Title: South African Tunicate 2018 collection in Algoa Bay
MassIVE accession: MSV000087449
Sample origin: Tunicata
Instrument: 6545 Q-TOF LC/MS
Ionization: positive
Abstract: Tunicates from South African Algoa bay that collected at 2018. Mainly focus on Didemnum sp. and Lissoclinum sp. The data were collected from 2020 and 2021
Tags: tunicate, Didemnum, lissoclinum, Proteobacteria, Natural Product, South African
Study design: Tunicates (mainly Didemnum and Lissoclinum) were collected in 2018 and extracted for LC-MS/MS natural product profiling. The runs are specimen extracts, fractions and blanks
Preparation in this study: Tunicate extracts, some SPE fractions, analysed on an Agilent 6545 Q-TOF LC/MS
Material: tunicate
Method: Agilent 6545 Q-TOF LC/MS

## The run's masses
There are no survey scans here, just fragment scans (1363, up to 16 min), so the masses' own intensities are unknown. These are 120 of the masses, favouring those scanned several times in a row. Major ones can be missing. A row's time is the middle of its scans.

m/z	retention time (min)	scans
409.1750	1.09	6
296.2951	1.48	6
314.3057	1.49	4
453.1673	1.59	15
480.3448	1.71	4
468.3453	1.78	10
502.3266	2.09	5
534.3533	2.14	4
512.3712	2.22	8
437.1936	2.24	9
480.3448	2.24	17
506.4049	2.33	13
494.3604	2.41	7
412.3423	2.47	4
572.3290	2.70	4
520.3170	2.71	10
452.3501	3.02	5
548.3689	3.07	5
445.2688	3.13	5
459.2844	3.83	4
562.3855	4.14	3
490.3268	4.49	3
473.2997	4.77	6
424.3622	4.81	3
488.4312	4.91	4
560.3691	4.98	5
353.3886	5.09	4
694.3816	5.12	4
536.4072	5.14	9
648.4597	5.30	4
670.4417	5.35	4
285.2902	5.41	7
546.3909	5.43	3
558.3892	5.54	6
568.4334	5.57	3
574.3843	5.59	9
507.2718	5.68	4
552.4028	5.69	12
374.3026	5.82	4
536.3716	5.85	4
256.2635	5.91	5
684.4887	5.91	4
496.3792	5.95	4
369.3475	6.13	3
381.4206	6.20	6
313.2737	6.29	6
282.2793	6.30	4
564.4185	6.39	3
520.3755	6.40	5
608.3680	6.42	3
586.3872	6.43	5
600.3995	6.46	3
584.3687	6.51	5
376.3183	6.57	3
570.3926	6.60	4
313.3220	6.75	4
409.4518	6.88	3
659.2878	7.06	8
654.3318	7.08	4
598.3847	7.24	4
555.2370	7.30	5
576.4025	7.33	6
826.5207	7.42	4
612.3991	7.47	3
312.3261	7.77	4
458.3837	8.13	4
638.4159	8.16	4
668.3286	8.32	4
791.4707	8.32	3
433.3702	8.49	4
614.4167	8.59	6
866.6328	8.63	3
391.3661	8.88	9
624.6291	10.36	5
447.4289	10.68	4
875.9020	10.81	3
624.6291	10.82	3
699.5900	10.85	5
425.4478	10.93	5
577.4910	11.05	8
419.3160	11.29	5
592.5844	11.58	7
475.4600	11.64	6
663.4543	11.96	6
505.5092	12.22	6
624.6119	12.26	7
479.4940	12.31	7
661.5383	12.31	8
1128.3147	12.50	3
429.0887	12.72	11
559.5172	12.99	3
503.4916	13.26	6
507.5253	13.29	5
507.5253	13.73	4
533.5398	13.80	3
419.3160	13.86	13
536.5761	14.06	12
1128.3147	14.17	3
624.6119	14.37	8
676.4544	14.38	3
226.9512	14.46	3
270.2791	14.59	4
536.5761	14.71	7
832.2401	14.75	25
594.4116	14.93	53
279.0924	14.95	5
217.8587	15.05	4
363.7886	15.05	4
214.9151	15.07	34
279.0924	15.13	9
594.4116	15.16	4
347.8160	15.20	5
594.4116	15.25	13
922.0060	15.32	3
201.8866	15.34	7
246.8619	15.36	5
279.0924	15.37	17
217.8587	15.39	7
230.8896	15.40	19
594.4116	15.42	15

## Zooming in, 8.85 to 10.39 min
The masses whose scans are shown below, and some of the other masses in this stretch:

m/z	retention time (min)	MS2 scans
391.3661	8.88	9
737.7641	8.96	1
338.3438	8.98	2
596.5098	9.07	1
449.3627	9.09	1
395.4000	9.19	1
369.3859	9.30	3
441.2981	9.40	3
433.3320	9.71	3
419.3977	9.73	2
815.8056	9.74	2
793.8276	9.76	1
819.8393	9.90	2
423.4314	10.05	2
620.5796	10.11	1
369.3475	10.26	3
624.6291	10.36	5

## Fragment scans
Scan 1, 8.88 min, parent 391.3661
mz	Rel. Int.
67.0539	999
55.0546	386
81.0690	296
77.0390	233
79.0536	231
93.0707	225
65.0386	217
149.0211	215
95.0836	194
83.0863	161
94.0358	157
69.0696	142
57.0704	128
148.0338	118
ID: Low-mass fragments fit 81.0690 C6H9+, 79.0536 C6H7+, 77.0390 C6H5+, 69.0696 C5H9+, 67.0539 C5H7+, 65.0386 C5H5+, 57.0704 C4H9+, 55.0546 C4H7+. No formula scored well. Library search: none.

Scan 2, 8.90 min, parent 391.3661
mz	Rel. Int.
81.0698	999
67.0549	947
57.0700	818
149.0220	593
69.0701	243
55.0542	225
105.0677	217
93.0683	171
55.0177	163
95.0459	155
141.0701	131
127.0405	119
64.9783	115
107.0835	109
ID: Low-mass fragments fit 141.0701 C11H9+, 81.0698 C6H9+, 69.0701 C5H9+, 67.0549 C5H7+, 57.0700 C4H9+, 55.0542 C4H7+, 55.0177 C3H3O+. No formula scored well. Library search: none.

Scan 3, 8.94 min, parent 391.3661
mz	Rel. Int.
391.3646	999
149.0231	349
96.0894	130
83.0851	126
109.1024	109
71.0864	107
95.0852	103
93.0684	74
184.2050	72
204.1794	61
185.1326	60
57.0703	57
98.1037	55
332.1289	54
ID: Low-mass fragments fit 95.0852 C7H11+, 83.0851 C6H11+, 57.0703 C4H9+. No formula scored well. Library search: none.

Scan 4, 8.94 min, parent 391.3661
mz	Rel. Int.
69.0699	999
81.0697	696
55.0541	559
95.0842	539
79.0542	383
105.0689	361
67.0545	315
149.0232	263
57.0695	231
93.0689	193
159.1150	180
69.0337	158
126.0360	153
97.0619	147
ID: Low-mass fragments fit 105.0689 C8H9+, 93.0689 C7H9+, 81.0697 C6H9+, 79.0542 C6H7+, 69.0699 C5H9+, 69.0337 C4H5O+, 67.0545 C5H7+, 57.0695 C4H9+, 55.0541 C4H7+. No formula scored well. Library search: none.

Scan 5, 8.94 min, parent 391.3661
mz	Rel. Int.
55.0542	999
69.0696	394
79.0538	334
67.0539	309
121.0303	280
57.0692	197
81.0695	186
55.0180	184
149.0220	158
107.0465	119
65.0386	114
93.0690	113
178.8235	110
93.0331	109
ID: Best ion formula, uncertain: C23H48N2NaO+. Another ion of the same compound would help confirm this. Estimated probability 0.66.
Annotated peaks: 107.0465: C5H8NaO+; 93.0690: C7H9+; 81.0695: C6H9+; 79.0538: C6H7+; 69.0696: C5H9+; 67.0539: C5H7+; 65.0386: C5H5+; 57.0692: C4H9+; 55.0542: C4H7+; 55.0180: C3H3O+

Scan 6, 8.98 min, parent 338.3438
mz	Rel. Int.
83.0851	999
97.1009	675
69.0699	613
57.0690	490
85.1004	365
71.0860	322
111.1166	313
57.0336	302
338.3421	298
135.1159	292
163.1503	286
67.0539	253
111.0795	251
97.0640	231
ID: Likely the lipid FA 22:1 amide (C22H43NO, [M+H]+). Estimated probability 0.87.
Annotated peaks: 338.3421: C22H44NO+ (precursor); 135.1159: C10H15+; 111.1166: C8H15+; 111.0795: C7H11O+; 97.1009: C7H13+; 97.0640: C6H9O+; 85.1004: C6H13+; 83.0851: C6H11+; 71.0860: C5H11+; 69.0699: C5H9+; 67.0539: C5H7+; 57.0690: C4H9+; 57.0336: C3H5O+

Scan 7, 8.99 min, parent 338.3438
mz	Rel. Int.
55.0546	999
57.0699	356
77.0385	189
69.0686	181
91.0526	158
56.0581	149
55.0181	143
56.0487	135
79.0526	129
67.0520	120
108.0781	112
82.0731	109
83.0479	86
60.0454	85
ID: Ion formula C22H44NO+; adduct and structure open. A better scan would help confirm this. Estimated probability 0.98.
Annotated peaks: 83.0479: C5H7O+; 77.0385: C6H5+; 57.0699: C4H9+; 56.0487: C3H6N+; 55.0546: C4H7+; 55.0181: C3H3O+

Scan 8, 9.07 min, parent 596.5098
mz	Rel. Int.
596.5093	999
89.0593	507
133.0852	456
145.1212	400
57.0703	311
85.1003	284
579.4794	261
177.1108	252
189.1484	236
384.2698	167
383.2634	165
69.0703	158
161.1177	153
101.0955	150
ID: Ion C32H70NO8+, likely [M+NH4]+ of C32H66O8; structure open. Estimated probability 0.75. Likely class: Organooxygen compounds.
Possible structures for C32H66O8 [M+NH4]+ (probability): CCCCCCCCCCCCCCCCCCOCCOCCOCCOCCOCCOCCOCCO, p=0.38; CCCCCCCCCCOCCOCCOCCOCCOCCOCCOCCOCCCCCCCC, p=0.13; something else, p=0.49
Annotated peaks: 596.5093: C32H70NO8+ (precursor); 579.4794: C32H67O8+; 383.2634: C18H39O8+; 189.1484: C10H21O3+; 161.1177: C8H17O3+; 145.1212: C8H17O2+; 101.0955: C6H13O+; 85.1003: C6H13+; 69.0703: C5H9+; 57.0703: C4H9+

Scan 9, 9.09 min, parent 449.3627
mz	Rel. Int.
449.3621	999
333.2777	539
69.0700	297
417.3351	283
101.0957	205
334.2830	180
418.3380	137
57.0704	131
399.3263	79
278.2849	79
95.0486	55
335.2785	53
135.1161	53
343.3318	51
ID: Best ion formula, uncertain: C28H49O4+. Estimated probability 0.81.
Possible structures for C28H48O4 [M+H]+ (probability): CC(C)=CCCC(C)CCCC(C)=COC(=O)CCC(=O)OCCC(C)CC=CC(C)C, p=0.08; CCC1=C(OC(CO)CCCC(C)CCC=C(C)CCCC(C)C(=O)O)C(C)C(C)C=C1, p=0.04; something else, p=0.88
Annotated peaks: 449.3621: C28H49O4+ (precursor); 417.3351: C27H45O3+; 399.3263: C27H43O2+; 333.2777: C22H37O2+; 135.1161: C10H15+; 101.0957: C6H13O+; 95.0486: C6H7O+; 69.0700: C5H9+; 57.0704: C4H9+

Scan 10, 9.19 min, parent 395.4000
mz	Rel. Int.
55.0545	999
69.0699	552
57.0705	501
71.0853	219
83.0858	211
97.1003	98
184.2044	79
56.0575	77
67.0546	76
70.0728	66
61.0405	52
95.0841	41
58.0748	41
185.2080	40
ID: Best ion formula, uncertain: C25H51N2O+. Estimated probability 0.70.
Annotated peaks: 184.2044: C12H26N+; 97.1003: C7H13+; 83.0858: C6H11+; 71.0853: C5H11+; 69.0699: C5H9+; 67.0546: C5H7+; 57.0705: C4H9+; 55.0545: C4H7+

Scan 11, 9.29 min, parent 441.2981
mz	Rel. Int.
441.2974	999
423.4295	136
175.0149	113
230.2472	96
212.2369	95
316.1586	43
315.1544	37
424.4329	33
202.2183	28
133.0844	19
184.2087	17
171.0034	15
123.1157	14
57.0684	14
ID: Best ion formula, uncertain: C26H42NaO4+.

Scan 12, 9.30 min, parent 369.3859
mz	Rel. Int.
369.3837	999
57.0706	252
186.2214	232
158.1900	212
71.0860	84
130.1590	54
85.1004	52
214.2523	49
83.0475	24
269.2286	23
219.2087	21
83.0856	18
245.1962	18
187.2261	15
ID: Ion C23H49N2O+, likely [M+H]+ of C23H48N2O; structure open. Estimated probability 0.92. Likely class: Organic carbonic acids and derivatives.
Possible structures for C23H48N2O [M+H]+ (probability): 1-decyl-3-dodecylurea, CCCCCCCCCCCCNC(=O)NCCCCCCCCCC, p=0.26; 1-octyl-3-tetradecylurea, CCCCCCCCCCCCCCNC(=O)NCCCCCCCC, p=0.09; something else, p=0.65
Annotated peaks: 369.3837: C23H49N2O+ (precursor); 214.2523: C14H32N+; 186.2214: C12H28N+; 158.1900: C10H24N+; 130.1590: C8H20N+; 85.1004: C6H13+; 83.0856: C6H11+; 71.0860: C5H11+; 57.0706: C4H9+

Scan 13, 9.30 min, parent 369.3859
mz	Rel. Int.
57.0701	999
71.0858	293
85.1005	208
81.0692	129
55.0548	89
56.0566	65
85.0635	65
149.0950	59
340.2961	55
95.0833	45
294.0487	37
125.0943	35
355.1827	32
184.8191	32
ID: Ion C23H49N2O+, likely [M+H]+ of C23H48N2O; structure open. Estimated probability 0.76.
Possible structures for C23H48N2O [M+H]+ (probability): 1-octyl-3-tetradecylurea, CCCCCCCCCCCCCCNC(=O)NCCCCCCCC, p=0.16; something else, p=0.84
Annotated peaks: 85.1005: C6H13+; 85.0635: C5H9O+; 81.0692: C6H9+; 71.0858: C5H11+; 57.0701: C4H9+; 55.0548: C4H7+

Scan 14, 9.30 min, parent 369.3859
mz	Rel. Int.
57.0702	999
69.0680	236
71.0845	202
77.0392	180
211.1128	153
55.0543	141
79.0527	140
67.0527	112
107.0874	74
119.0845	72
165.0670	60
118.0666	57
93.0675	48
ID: Ion C23H49N2O+, likely [M+H]+ of C23H48N2O; structure open. Estimated probability 0.87. Likely class: Organic carbonic acids and derivatives. A better scan would help confirm this.
Possible structures for C23H48N2O [M+H]+ (probability): 1-decyl-3-dodecylurea, CCCCCCCCCCCCNC(=O)NCCCCCCCCCC, p=0.21; 1-octyl-3-tetradecylurea, CCCCCCCCCCCCCCNC(=O)NCCCCCCCC, p=0.08; something else, p=0.71
Annotated peaks: 119.0845: C9H11+; 77.0392: C6H5+; 71.0845: C5H11+; 57.0702: C4H9+; 55.0543: C4H7+

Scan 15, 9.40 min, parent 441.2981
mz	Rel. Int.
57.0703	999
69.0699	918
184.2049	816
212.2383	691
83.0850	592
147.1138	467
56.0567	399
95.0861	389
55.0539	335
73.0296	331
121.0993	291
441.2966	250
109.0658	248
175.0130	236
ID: Best ion formula, uncertain: C26H42NaO4+. A better scan would help confirm this. Estimated probability 0.77.
Possible structures for C26H42O4 [M+Na]+ (probability): Diisononyl phthalate, CC(C)CCCCCCOC(=O)c1ccccc1C(=O)OCCCCCCC(C)C, p=0.23; bis(2-ethylheptyl) benzene-1,2-dicarboxylate, CCCCCC(CC)COC(=O)c1ccccc1C(=O)OCC(CC)CCCCC, p=0.05; bis(2,5-dimethylheptyl) benzene-1,2-dicarboxylate, CCC(C)CCC(C)COC(=O)c1ccccc1C(=O)OCC(C)CCC(C)CC, p=0.04; Bis(3,5,5-trimethylhexyl) phthalate, CC(CCOC(=O)c1ccccc1C(=O)OCCC(C)CC(C)(C)C)CC(C)(C)C, p=0.04; CCCCC(CC)CCOC(=O)c1ccccc1C(=O)OCC(C)CCC(C)CC, p=0.03; something else, p=0.61
Annotated peaks: 441.2966: C26H42NaO4+ (precursor); 95.0861: C7H11+; 83.0850: C6H11+; 69.0699: C5H9+; 57.0703: C4H9+; 55.0539: C4H7+

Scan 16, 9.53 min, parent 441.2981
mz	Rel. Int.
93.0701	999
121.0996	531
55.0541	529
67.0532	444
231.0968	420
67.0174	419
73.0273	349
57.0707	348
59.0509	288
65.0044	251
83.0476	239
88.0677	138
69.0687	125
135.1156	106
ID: Tentatively Diisononyl phthalate, CC(C)CCCCCCOC(=O)c1ccccc1C(=O)OCCCCCCC(C)C or a related isomer (C26H42O4, [M+Na]+). Estimated probability 0.60. Likely class: Benzene and substituted derivatives. A better scan would help confirm this.
Possible structures for C26H42O4 [M+Na]+ (probability): Diisononyl phthalate, CC(C)CCCCCCOC(=O)c1ccccc1C(=O)OCCCCCCC(C)C, p=0.38; Bis(3,5,5-trimethylhexyl) phthalate, CC(CCOC(=O)c1ccccc1C(=O)OCCC(C)CC(C)(C)C)CC(C)(C)C, p=0.16; Di(2,6-dimethyl-4-heptyl) phthalate, CC(C)CC(CC(C)C)OC(=O)c1ccccc1C(=O)OC(CC(C)C)CC(C)C, p=0.07; bis(2,4-dimethylheptyl) benzene-1,2-dicarboxylate, CCCC(C)CC(C)COC(=O)c1ccccc1C(=O)OCC(C)CC(C)CCC, p=0.06; Dinonyl phthalate, CCCCCCCCCOC(=O)c1ccccc1C(=O)OCCCCCCCCC, p=0.04; something else, p=0.29
Annotated peaks: 135.1156: C10H15+; 93.0701: C7H9+; 73.0273: C3H5O2+; 67.0532: C5H7+; 67.0174: C4H3O+; 55.0541: C4H7+

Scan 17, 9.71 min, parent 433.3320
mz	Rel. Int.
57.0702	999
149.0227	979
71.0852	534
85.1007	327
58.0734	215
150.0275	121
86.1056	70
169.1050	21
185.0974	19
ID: Ion C27H45O4+, likely [M+H]+ of C27H44O4; structure open. Estimated probability 0.90. Likely class: Benzene and substituted derivatives.
Possible structures for C27H44O4 [M+H]+ (probability): CC(C)CCCCCCCOC(=O)c1ccccc1C(=O)OCCCCCCC(C)C, p=0.14; 2-O-decyl 1-O-nonyl benzene-1,2-dicarboxylate, CCCCCCCCCCOC(=O)c1ccccc1C(=O)OCCCCCCCCC, p=0.09; something else, p=0.77
Annotated peaks: 149.0227: C8H5O3+; 85.1007: C6H13+; 71.0852: C5H11+; 57.0702: C4H9+

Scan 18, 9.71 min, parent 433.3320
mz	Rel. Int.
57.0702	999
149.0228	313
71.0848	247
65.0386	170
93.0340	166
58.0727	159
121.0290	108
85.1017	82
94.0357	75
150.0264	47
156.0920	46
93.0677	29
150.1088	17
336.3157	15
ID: Ion C27H45O4+, likely [M+H]+ of C27H44O4; structure open. Estimated probability 0.98. Likely class: Benzene and substituted derivatives.
Possible structures for C27H44O4 [M+H]+ (probability): CC(C)CCCCCCCCOC(=O)c1ccccc1C(=O)OCCCCCC(C)C, p=0.17; CC(C)CCCCCCCOC(=O)c1ccccc1C(=O)OCCCCCCC(C)C, p=0.14; 2-O-decyl 1-O-nonyl benzene-1,2-dicarboxylate, CCCCCCCCCCOC(=O)c1ccccc1C(=O)OCCCCCCCCC, p=0.10; 2-O-(8-methylnonyl) 1-O-nonyl benzene-1,2-dicarboxylate, CCCCCCCCCOC(=O)c1ccccc1C(=O)OCCCCCCCC(C)C, p=0.05; something else, p=0.54
Annotated peaks: 149.0228: C8H5O3+; 121.0290: C7H5O2+; 93.0340: C6H5O+; 85.1017: C6H13+; 71.0848: C5H11+; 65.0386: C5H5+; 57.0702: C4H9+

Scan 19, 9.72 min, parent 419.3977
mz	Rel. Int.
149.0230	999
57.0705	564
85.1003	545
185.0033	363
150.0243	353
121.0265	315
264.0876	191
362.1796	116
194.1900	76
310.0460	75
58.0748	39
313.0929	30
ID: Low-mass fragments fit 85.1003 C6H13+, 57.0705 C4H9+. No formula scored well. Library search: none.

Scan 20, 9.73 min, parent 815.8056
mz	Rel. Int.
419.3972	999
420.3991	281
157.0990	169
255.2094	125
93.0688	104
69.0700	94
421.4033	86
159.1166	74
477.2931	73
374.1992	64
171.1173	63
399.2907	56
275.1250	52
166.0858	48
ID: Best ion formula, uncertain: C50H104N4NaO2+. Another ion of the same compound would help confirm this. Estimated probability 0.72.
Annotated peaks: 255.2094: C19H27+; 171.1173: C13H15+; 166.0858: C9H12NO2+; 159.1166: C12H15+; 93.0688: C7H9+; 69.0700: C5H9+

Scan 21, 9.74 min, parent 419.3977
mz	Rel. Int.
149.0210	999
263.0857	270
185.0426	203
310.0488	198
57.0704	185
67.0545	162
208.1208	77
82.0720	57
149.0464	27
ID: Low-mass fragments fit 67.0545 C5H7+, 57.0704 C4H9+. No formula scored well. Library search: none.

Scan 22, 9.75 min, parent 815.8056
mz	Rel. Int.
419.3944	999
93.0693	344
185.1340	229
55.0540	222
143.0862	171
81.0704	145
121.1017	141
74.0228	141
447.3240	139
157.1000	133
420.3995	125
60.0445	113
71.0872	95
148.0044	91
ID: Low-mass fragments fit 157.1000 C12H13+, 121.1017 C9H13+, 93.0693 C7H9+, 81.0704 C6H9+, 74.0228 C2H4NO2+, 60.0445 C2H6NO+, 55.0540 C4H7+. No formula scored well. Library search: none.

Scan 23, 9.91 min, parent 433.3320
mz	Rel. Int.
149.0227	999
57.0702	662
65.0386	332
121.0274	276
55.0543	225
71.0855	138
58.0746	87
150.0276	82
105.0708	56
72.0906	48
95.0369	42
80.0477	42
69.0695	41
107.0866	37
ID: Ion C27H45O4+, likely [M+H]+ of C27H44O4; structure open. Estimated probability 0.97. Likely class: Benzene and substituted derivatives.
Possible structures for C27H44O4 [M+H]+ (probability): CC(C)CCCCCCCCOC(=O)c1ccccc1C(=O)OCCCCCC(C)C, p=0.17; CC(C)CCCCCCCOC(=O)c1ccccc1C(=O)OCCCCCCC(C)C, p=0.14; 2-O-decyl 1-O-nonyl benzene-1,2-dicarboxylate, CCCCCCCCCCOC(=O)c1ccccc1C(=O)OCCCCCCCCC, p=0.10; 2-O-(8-methylnonyl) 1-O-nonyl benzene-1,2-dicarboxylate, CCCCCCCCCOC(=O)c1ccccc1C(=O)OCCCCCCCC(C)C, p=0.05; something else, p=0.54
Annotated peaks: 149.0227: C8H5O3+; 121.0274: C7H5O2+; 71.0855: C5H11+; 69.0695: C5H9+; 65.0386: C5H5+; 57.0702: C4H9+; 55.0543: C4H7+

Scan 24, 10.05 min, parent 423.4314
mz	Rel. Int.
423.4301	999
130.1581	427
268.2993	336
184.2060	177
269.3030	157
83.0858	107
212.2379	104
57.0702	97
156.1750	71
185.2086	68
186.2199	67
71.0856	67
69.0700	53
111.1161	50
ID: Ion C27H55N2O+, likely [M+H]+ of C27H54N2O; structure open. Estimated probability 0.94.
Possible structures for C27H54N2O [M+H]+ (probability): CCCCCCCCC=CCCCCCCCCNC(=O)NCCCCCCCC (in silico), p=0.22; something else, p=0.78
Annotated peaks: 423.4301: C27H55N2O+ (precursor); 268.2993: C18H38N+; 212.2379: C14H30N+; 184.2060: C12H26N+; 156.1750: C10H22N+; 130.1581: C8H20N+; 111.1161: C8H15+; 83.0858: C6H11+; 71.0856: C5H11+; 69.0700: C5H9+; 57.0702: C4H9+

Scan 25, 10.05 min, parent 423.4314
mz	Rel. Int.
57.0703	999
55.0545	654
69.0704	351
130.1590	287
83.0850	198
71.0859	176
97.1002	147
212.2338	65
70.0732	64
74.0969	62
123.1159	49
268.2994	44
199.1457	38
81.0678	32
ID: Ion C27H55N2O+, likely [M+H]+ of C27H54N2O; structure open. Estimated probability 0.94.
Annotated peaks: 268.2994: C18H38N+; 130.1590: C8H20N+; 123.1159: C9H15+; 97.1002: C7H13+; 83.0850: C6H11+; 74.0969: C4H12N+; 71.0859: C5H11+; 69.0704: C5H9+; 57.0703: C4H9+; 55.0545: C4H7+

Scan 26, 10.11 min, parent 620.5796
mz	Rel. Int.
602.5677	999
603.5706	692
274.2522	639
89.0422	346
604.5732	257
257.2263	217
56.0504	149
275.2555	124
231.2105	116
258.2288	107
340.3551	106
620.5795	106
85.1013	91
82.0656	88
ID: Precursor loses H2O to 602.5677. Formula candidates: C43H74NO+ 0.68. Top candidate: [M+H]+ of C43H73NO. Under C43H74NO+: fragments: 602.5677 C43H72N+, 340.3551 C22H46NO+, 274.2522 C19H32N+, 257.2263 C19H29+, 231.2105 C17H27+, 85.1013 C6H13+, 82.0656 C5H8N+. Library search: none.

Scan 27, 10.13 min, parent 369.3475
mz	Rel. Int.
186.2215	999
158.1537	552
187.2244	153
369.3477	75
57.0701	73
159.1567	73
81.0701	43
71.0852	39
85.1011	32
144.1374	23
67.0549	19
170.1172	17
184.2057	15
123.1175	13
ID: Best ion formula, uncertain: C22H45N2O2+. Estimated probability 0.67.
Annotated peaks: 369.3477: C22H45N2O2+ (precursor); 186.2215: C12H28N+; 158.1537: C9H20NO+; 81.0701: C6H9+; 57.0701: C4H9+

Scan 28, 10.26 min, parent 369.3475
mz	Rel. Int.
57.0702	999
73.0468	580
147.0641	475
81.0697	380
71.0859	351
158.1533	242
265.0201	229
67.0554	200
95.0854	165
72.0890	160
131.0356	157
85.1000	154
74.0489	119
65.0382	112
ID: Low-mass fragments fit 95.0854 C7H11+, 85.1000 C6H13+, 81.0697 C6H9+, 71.0859 C5H11+, 65.0382 C5H5+, 57.0702 C4H9+. No formula scored well. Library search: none.

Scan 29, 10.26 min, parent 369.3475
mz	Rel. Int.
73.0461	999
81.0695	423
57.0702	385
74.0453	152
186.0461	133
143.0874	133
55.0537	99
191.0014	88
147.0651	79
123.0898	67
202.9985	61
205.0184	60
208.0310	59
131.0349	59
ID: Low-mass fragments fit 81.0695 C6H9+, 57.0702 C4H9+, 55.0537 C4H7+. No formula scored well. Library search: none.

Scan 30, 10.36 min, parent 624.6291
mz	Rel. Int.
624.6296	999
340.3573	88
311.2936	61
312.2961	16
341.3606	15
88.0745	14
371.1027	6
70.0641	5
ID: [M+H]+ of C40H81NO3; probably 2-[2-hydroxyethyl(octadecyl)amino]ethyl octadecanoate, CCCCCCCCCCCCCCCCCCN(CCO)CCOC(=O)CCCCCCCCCCCCCCCCC or a near isomer. Estimated probability 0.70. Likely class: Fatty Acyls.
Annotated peaks: 624.6296: C40H82NO3+ (precursor); 340.3573: C22H46NO+; 311.2936: C20H39O2+; 88.0745: C4H10NO+; 70.0641: C4H8N+

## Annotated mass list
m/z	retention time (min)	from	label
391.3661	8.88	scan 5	tentatively C23H48N2NaO+
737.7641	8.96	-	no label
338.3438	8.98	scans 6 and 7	likely FA 22:1 amide, C22H43NO [M+H]+, usually a lab contaminant
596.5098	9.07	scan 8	probably C32H66O8 [M+NH4]+
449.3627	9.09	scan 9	tentatively C28H49O4+
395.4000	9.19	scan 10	tentatively C25H51N2O+
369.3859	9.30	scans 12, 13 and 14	probably C23H48N2O [M+H]+
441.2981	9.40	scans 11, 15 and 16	tentatively Diisononyl phthalate or an isomer, C26H42O4 [M+Na]+, usually a lab contaminant
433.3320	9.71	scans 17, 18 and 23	probably C27H44O4 [M+H]+
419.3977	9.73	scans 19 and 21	no label
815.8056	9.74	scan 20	tentatively C50H104N4NaO2+
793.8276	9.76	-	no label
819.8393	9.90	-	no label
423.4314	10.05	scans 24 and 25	probably C27H54N2O [M+H]+
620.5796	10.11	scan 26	no label
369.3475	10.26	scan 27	tentatively C22H45N2O2+
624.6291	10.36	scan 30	likely 2-[2-hydroxyethyl(octadecyl)amino]ethyl octadecanoate or an isomer, C40H81NO3 [M+H]+, usually a lab contaminant